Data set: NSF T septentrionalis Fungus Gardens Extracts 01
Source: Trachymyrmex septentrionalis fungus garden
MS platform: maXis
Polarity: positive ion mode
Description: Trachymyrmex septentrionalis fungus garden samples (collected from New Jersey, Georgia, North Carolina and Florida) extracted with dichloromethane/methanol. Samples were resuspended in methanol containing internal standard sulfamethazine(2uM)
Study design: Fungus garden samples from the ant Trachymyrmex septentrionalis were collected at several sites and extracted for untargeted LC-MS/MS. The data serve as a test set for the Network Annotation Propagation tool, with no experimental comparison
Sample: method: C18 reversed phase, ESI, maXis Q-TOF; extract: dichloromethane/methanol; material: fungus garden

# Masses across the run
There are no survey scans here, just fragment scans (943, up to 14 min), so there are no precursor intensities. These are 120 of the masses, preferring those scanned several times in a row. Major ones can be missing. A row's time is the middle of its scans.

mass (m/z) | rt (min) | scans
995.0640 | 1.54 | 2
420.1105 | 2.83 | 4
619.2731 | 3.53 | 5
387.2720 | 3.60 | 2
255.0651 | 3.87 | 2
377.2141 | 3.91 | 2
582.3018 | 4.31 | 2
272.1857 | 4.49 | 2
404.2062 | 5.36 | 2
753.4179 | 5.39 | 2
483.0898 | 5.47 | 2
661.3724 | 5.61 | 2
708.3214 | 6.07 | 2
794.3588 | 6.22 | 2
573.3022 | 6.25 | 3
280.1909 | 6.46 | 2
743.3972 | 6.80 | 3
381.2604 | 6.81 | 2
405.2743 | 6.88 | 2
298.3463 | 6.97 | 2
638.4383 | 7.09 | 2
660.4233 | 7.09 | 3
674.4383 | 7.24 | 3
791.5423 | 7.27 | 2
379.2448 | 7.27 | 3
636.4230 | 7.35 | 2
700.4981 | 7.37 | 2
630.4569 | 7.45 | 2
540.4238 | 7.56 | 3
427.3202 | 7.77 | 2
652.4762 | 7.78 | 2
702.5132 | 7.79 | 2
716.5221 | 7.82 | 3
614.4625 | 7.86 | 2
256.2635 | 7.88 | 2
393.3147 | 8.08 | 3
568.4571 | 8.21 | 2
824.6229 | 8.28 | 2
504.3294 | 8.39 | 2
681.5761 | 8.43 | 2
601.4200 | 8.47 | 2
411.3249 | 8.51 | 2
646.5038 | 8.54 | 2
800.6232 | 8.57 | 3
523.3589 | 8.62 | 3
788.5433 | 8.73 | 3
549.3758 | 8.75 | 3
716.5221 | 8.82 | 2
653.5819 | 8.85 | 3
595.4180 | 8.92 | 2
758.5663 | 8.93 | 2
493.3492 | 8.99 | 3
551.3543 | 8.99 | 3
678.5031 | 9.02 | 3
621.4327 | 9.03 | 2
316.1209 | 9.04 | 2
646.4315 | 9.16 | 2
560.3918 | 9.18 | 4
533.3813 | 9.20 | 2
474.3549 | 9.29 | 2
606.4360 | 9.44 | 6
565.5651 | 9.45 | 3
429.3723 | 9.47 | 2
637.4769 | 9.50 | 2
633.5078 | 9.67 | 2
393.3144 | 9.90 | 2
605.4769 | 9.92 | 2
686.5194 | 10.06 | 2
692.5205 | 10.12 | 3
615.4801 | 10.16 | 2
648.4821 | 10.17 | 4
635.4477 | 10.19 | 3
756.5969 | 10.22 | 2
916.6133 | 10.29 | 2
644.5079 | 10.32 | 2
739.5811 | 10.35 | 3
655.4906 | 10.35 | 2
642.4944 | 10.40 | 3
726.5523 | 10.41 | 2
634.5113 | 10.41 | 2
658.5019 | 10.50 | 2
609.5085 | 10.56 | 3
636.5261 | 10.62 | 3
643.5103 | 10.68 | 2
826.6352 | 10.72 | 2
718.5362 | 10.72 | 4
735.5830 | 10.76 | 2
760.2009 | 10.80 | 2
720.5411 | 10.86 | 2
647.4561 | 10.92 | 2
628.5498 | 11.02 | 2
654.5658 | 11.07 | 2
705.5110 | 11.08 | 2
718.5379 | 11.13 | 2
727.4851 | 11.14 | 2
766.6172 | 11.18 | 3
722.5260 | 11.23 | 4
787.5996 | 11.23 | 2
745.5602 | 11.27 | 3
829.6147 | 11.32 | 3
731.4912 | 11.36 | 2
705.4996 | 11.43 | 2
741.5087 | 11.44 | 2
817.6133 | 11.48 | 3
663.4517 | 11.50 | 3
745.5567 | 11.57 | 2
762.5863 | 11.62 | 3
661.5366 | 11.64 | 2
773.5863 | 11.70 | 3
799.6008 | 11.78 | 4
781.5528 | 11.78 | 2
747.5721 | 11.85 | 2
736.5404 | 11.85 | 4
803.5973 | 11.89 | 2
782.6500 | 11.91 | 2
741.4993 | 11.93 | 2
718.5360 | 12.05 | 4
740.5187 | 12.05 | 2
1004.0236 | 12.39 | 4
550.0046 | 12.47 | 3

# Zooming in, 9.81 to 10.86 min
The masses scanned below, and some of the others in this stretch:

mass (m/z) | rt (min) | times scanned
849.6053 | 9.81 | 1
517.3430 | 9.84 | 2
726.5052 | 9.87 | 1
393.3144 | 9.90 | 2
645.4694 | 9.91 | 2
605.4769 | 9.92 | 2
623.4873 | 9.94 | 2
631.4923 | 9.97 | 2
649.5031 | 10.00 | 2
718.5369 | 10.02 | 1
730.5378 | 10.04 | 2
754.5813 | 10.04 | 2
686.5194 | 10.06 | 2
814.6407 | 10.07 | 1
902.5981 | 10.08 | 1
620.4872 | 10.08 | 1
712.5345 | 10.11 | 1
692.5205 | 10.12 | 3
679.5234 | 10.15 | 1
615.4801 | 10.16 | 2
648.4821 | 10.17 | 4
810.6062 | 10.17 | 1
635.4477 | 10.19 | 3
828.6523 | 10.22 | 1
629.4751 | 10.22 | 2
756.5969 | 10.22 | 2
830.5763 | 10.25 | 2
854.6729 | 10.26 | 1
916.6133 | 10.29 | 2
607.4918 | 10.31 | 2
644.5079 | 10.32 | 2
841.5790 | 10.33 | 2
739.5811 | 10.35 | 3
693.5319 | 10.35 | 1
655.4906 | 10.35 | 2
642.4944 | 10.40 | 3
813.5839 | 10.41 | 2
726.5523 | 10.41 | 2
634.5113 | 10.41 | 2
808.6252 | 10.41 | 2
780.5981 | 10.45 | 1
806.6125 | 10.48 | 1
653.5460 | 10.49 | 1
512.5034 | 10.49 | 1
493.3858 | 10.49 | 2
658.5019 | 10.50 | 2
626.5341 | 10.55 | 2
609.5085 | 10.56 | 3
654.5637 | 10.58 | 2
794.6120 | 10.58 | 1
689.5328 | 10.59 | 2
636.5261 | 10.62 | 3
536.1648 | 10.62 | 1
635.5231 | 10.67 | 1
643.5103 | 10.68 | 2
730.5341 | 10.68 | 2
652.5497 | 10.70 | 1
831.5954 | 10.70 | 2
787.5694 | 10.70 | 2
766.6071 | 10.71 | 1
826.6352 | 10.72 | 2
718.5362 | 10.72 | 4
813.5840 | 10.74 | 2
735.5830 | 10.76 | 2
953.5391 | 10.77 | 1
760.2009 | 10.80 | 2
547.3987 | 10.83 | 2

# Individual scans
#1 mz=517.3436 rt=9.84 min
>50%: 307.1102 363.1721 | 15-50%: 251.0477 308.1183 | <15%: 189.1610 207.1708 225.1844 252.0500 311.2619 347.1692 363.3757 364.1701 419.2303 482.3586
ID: Ion C31H50O4P+, likely [M+H]+ of C31H49O4P; structure open. Confidence 0.90. Likely class: Organic phosphoric acids and derivatives.
Peak assignments: 307.1102: C16H20O4P+ | 308.1183: C16H21O4P+• | 363.1721: C20H28O4P+
Possible structures for C31H49O4P [M+H]+ (probability): CC(C)OP(=O)(Oc1ccc(C(C)(C)C)cc1C(C)(C)C)Oc1ccc(C(C)(C)C)cc1C(C)(C)C (in silico) 0.14 | CCCOP(=O)(Oc1ccc(C(C)(C)C)cc1C(C)(C)C)Oc1ccc(C(C)(C)C)cc1C(C)(C)C (in silico) 0.06 | something else 0.80

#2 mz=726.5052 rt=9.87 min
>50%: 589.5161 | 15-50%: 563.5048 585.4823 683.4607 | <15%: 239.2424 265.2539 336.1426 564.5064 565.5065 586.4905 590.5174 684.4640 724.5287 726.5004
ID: Ion formula C40H73NO8P+; adduct and structure open. Confidence 0.92.
Peak assignments: 563.5048: C36H67O4+ | 589.5161: C38H69O4+ | 683.4607: C38H68O8P+ | 726.5004: precursor

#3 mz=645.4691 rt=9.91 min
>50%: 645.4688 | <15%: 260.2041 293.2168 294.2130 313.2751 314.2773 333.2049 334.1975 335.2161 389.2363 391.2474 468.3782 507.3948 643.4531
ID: Tentative composition C39H65O7+. A better scan would help confirm this.

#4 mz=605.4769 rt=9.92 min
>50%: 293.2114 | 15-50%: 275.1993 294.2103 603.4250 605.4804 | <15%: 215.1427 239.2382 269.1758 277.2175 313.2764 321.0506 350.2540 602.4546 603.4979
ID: Ion formula C37H65O6+; adduct and structure open. Confidence 0.95.
Peak assignments: 215.1427: C15H19O+ | 269.1758: C15H25O4+ | 275.1993: C18H27O2+ | 293.2114: C18H29O3+ | 605.4804: precursor

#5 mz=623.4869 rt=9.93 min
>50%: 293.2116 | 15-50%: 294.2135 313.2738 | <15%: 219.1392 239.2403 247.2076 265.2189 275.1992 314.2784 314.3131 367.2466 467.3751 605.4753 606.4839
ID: Ion formula C37H67O7+; adduct and structure open. Confidence 0.92.
Peak assignments: 275.1992: C18H27O2+ | 293.2116: C18H29O3+ | 313.2738: C19H37O3+ | 367.2466: C21H35O5+ | 605.4753: C37H65O6+

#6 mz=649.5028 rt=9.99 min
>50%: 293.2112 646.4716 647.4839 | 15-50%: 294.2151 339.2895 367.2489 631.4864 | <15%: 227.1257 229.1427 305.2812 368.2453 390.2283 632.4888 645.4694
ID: Tentative composition C39H69O7+. A better scan would help confirm this.

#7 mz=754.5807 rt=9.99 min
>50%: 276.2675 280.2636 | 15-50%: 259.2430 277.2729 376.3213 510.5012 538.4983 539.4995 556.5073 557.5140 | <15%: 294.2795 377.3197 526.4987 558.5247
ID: Ion C43H80NO9+, likely [M+H]+ of C43H79NO9; structure open. Confidence 0.98.
Peak assignments: 259.2430: C19H31+ | 276.2675: C19H34N+ | 280.2636: C18H34NO+ | 294.2795: C19H36NO+ | 376.3213: C24H42NO2+ | 377.3197: C28H41+ | 510.5012: C36H64N+ | 526.4987: C36H64NO+ | 556.5073: C37H66NO2+ | 557.5140: C34H69O5+ | 558.5247: C37H68NO2+

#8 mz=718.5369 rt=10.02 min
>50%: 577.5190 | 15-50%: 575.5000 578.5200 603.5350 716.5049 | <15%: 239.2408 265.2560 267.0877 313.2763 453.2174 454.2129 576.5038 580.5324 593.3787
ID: PE 34:1, C39H76NO8P, [M+H]+; phosphatidylethanolamine by its class-specific fragments. Sum composition; the individual chains are not resolved.
Peak assignments: 313.2763: C22H35N+• | 577.5190: C37H69O4+

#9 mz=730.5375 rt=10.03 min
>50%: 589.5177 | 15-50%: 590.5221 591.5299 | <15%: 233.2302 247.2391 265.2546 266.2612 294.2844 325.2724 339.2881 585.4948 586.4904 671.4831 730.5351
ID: Lipid: PE 35:2 (C40H76NO8P, [M+H]+). Only the total of carbons and double bonds is known.
Peak assignments: 325.2724: C20H37O3+ | 339.2881: C21H39O3+ | 589.5177: C38H69O4+ | 730.5351: precursor

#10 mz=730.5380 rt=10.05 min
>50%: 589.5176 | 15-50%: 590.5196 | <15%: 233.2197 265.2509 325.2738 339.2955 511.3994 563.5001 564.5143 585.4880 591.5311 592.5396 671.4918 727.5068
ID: phosphatidylethanolamine; PE 35:2; C40H76NO8P; [M+H]+. Only the total of carbons and double bonds is known.
Peak assignments: 563.5001: C36H67O4+ | 589.5176: C38H69O4+

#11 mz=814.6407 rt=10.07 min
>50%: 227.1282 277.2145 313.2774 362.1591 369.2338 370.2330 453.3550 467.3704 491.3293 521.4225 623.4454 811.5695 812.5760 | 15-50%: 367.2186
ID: Tentative composition C46H88NO10+. A better scan would help confirm this.

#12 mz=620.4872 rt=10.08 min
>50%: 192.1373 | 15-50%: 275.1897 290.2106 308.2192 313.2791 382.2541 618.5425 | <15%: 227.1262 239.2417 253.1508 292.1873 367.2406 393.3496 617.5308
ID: Tentative composition C37H66NO6+. Confidence 0.60.
Peak assignments: 192.1373: C12H18NO+ | 290.2106: C18H28NO2+

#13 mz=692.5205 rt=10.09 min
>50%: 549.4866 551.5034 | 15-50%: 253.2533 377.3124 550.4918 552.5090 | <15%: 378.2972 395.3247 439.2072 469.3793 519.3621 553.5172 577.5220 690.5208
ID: Lipid: PE 32:0 (C37H74NO8P, [M+H]+).
Peak assignments: 253.2533: C17H33O+ | 469.3793: C28H54O3P+ | 549.4866: C35H65O4+ | 551.5034: C35H67O4+ | 553.5172: C35H69O4+

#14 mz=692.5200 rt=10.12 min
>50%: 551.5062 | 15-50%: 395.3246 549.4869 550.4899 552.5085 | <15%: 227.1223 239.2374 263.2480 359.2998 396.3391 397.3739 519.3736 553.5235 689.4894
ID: Lipid: PE 32:0 (C37H74NO8P, [M+H]+).
Peak assignments: 239.2374: C16H31O+ | 549.4869: C35H65O4+

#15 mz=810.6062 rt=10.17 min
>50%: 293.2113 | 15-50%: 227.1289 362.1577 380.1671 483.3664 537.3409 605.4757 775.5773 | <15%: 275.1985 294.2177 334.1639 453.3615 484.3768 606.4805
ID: Tentatively the lipid HexCer 38:1;O4 (C44H85NO10, [M+Na]+). Another ion of the same compound would help confirm this. Confidence 0.66.
Peak assignments: 275.1985: C16H28NaO2+ | 293.2113: C18H29O3+ | 334.1639: C18H24NO5+ | 537.3409: C28H50NaO8+ | 605.4757: C35H66NaO6+

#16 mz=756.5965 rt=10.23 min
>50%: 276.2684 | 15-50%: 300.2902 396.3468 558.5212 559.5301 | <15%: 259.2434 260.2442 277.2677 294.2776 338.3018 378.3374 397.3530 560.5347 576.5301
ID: Ion C43H82NO9+, likely [M+H]+ of C43H81NO9; structure open. Confidence 0.96. Likely class: Sphingolipids.
Peak assignments: 276.2684: C19H34N+ | 294.2776: C19H36NO+ | 300.2902: C18H38NO2+ | 378.3374: C24H44NO2+ | 396.3468: C24H46NO3+ | 559.5301: C34H71O5+

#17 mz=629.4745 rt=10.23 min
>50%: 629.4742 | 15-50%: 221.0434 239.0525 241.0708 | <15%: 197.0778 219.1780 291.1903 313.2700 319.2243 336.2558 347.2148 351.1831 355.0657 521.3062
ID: Ion formula C37H66NaO6+; adduct and structure open. Another ion of the same compound would help confirm this.

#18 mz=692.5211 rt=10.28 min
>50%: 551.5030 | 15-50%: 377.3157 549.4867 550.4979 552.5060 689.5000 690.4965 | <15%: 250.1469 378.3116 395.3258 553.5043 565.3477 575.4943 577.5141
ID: Lipid: PE 32:0 (C37H74NO8P, [M+H]+).
Peak assignments: 377.3157: C21H46O3P+ | 378.3116: C20H45NO3P+ | 549.4867: C35H65O4+ | 550.4979: C31H69NO4P+ | 551.5030: C35H67O4+

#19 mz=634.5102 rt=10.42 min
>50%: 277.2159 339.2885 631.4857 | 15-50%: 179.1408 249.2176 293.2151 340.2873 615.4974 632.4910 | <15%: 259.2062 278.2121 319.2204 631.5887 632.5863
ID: Tentative composition C39H69O6+. What was isolated is the M+1 isotope of that ion.

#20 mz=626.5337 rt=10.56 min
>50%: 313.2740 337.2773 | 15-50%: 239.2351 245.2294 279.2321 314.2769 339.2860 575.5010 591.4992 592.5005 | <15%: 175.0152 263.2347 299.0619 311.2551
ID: Ion formula C37H72NO6+; adduct and structure open. Confidence 0.98. Likely class: Glycerolipids.
Peak assignments: 279.2321: C18H31O2+ | 313.2740: C19H37O3+ | 337.2773: C24H35N+• | 591.4992: C37H67O5+

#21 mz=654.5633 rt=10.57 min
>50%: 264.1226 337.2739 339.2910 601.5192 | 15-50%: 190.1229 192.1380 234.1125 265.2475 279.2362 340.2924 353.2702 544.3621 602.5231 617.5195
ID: Tentative composition C39H76NO6+. A better scan would help confirm this. Confidence 0.79.
Peak assignments: 190.1229: C12H16NO+ | 192.1380: C12H18NO+ | 234.1125: C13H16NO3+ | 337.2739: C21H37O3+ | 339.2910: C24H37N+• | 353.2702: C24H35NO+• | 601.5192: C39H69O4+

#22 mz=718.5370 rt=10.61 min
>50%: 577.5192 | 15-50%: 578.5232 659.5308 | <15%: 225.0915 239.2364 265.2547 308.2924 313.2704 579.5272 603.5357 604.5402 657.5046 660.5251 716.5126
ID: Level 3: PE 34:1 | C39H76NO8P | [M+H]+. Sum composition; the individual chains are not resolved.
Peak assignments: 239.2364: C16H31O+ | 577.5192: C37H69O4+

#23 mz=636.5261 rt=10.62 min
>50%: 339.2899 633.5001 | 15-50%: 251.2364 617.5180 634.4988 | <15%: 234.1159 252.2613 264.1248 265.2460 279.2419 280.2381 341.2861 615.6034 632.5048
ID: Tentative composition C39H71O6+. What was isolated is the M+1 isotope of that ion.

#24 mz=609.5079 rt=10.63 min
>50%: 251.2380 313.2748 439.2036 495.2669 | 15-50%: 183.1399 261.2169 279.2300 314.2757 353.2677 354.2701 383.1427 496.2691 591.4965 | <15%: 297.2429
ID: Ion C37H69O6+, likely [M+H]+ of C37H68O6; structure open. Much of the strong signal is not assigned to this ion.

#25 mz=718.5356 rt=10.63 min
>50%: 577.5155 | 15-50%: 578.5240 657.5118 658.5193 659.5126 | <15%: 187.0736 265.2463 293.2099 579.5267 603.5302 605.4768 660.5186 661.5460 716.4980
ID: Lipid: PE 34:1 (C39H76NO8P, [M+H]+). Only the total of carbons and double bonds is known.
Peak assignments: 187.0736: C5H16O5P+ | 293.2099: C18H29O3+ | 578.5240: C33H73NO4P+ | 658.5193: C37H73NO6P+

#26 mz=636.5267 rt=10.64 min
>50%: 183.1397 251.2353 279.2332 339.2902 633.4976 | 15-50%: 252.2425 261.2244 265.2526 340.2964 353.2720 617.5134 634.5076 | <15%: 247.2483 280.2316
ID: Tentative composition C39H71O6+. What was isolated is the M+1 isotope of that ion.

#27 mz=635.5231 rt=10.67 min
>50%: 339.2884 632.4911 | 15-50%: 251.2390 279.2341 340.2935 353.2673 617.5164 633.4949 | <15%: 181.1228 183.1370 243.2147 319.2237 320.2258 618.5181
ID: Tentative composition C39H71O6+.

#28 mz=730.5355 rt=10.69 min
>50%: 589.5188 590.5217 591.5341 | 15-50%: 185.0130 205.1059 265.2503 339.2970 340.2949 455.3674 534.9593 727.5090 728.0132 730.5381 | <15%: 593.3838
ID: phosphatidylethanolamine; PE 35:2; C40H76NO8P; [M+H]+.
Peak assignments: 205.1059: C9H17O5+ | 589.5188: C38H69O4+ | 591.5341: C38H71O4+

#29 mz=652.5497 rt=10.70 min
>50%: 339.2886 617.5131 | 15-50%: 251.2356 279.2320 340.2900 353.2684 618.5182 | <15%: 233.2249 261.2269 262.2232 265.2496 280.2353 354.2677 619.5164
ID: Tentative composition C39H74NO6+.
Peak assignments: 251.2356: C17H31O+ | 279.2320: C18H31O2+ | 339.2886: C21H39O3+ | 353.2684: C21H37O4+ | 617.5131: C39H69O5+

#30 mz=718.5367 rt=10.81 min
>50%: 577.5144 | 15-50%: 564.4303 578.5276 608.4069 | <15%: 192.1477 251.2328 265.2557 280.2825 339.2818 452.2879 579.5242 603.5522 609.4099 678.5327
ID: [M+H]+ of PE 34:1, C39H76NO8P (rule-based lipid annotation). Only the total of carbons and double bonds is known.
Peak assignments: 578.5276: C33H73NO4P+

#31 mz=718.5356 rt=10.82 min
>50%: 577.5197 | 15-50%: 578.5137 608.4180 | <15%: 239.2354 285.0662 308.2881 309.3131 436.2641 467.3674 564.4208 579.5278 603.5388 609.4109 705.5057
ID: PE 34:1, C39H76NO8P, [M+H]+; phosphatidylethanolamine by its class-specific fragments. Only the total of carbons and double bonds is known.
Peak assignments: 577.5197: C37H69O4+ | 578.5137: C36H68NO4+

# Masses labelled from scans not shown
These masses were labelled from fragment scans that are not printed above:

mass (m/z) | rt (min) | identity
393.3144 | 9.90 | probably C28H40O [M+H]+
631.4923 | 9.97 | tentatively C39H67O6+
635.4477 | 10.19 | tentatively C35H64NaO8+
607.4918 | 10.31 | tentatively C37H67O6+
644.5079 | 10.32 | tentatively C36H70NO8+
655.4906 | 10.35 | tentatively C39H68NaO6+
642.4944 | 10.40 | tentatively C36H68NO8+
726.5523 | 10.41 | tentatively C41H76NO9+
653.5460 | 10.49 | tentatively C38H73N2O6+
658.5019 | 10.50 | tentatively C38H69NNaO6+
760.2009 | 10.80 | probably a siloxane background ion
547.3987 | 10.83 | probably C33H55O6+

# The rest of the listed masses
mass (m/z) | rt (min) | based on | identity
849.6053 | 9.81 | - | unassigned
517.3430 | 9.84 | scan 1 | probably C31H49O4P [M+H]+
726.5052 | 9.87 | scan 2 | C40H73NO8P+
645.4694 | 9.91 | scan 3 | tentatively C39H65O7+
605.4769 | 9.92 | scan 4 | C37H65O6+
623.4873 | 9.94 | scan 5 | C37H67O7+
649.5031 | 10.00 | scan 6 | tentatively C39H69O7+
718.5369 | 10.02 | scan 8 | PE 34:1, C39H76NO8P [M+H]+
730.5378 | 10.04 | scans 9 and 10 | PE 35:2, C40H76NO8P [M+H]+
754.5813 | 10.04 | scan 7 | probably C43H79NO9 [M+H]+
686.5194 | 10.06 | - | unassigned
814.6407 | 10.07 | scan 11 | tentatively C46H88NO10+
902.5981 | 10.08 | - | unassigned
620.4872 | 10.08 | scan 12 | tentatively C37H66NO6+
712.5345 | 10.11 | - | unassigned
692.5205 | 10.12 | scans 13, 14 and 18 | PE 32:0, C37H74NO8P [M+H]+
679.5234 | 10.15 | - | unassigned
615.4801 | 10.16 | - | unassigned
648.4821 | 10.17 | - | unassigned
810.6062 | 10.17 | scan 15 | tentatively HexCer 38:1;O4, C44H85NO10 [M+Na]+
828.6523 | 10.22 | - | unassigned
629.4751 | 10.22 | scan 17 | probably C37H66NaO6+
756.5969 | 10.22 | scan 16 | probably C43H81NO9 [M+H]+
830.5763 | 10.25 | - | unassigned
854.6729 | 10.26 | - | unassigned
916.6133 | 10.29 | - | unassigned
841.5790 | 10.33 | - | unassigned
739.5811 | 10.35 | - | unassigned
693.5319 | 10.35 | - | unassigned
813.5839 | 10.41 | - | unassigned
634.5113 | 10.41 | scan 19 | perhaps an isotope peak of C39H69O6+
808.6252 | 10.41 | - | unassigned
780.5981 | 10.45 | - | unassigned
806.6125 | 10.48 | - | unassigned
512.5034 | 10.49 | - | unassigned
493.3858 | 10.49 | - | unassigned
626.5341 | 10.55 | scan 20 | C37H72NO6+
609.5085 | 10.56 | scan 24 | probably C37H68O6 [M+H]+ (the spectrum may be mixed)
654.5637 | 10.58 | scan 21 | tentatively C39H76NO6+
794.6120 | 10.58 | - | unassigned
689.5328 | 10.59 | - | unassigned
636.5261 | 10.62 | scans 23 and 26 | perhaps an isotope peak of C39H71O6+
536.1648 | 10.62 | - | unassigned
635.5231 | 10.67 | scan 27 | tentatively C39H71O6+
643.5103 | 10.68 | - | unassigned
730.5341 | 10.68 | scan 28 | PE 35:2, C40H76NO8P [M+H]+
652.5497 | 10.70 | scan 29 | tentatively C39H74NO6+
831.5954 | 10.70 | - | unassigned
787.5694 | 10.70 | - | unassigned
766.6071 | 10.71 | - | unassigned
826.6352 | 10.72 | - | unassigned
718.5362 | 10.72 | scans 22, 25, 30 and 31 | PE 34:1, C39H76NO8P [M+H]+
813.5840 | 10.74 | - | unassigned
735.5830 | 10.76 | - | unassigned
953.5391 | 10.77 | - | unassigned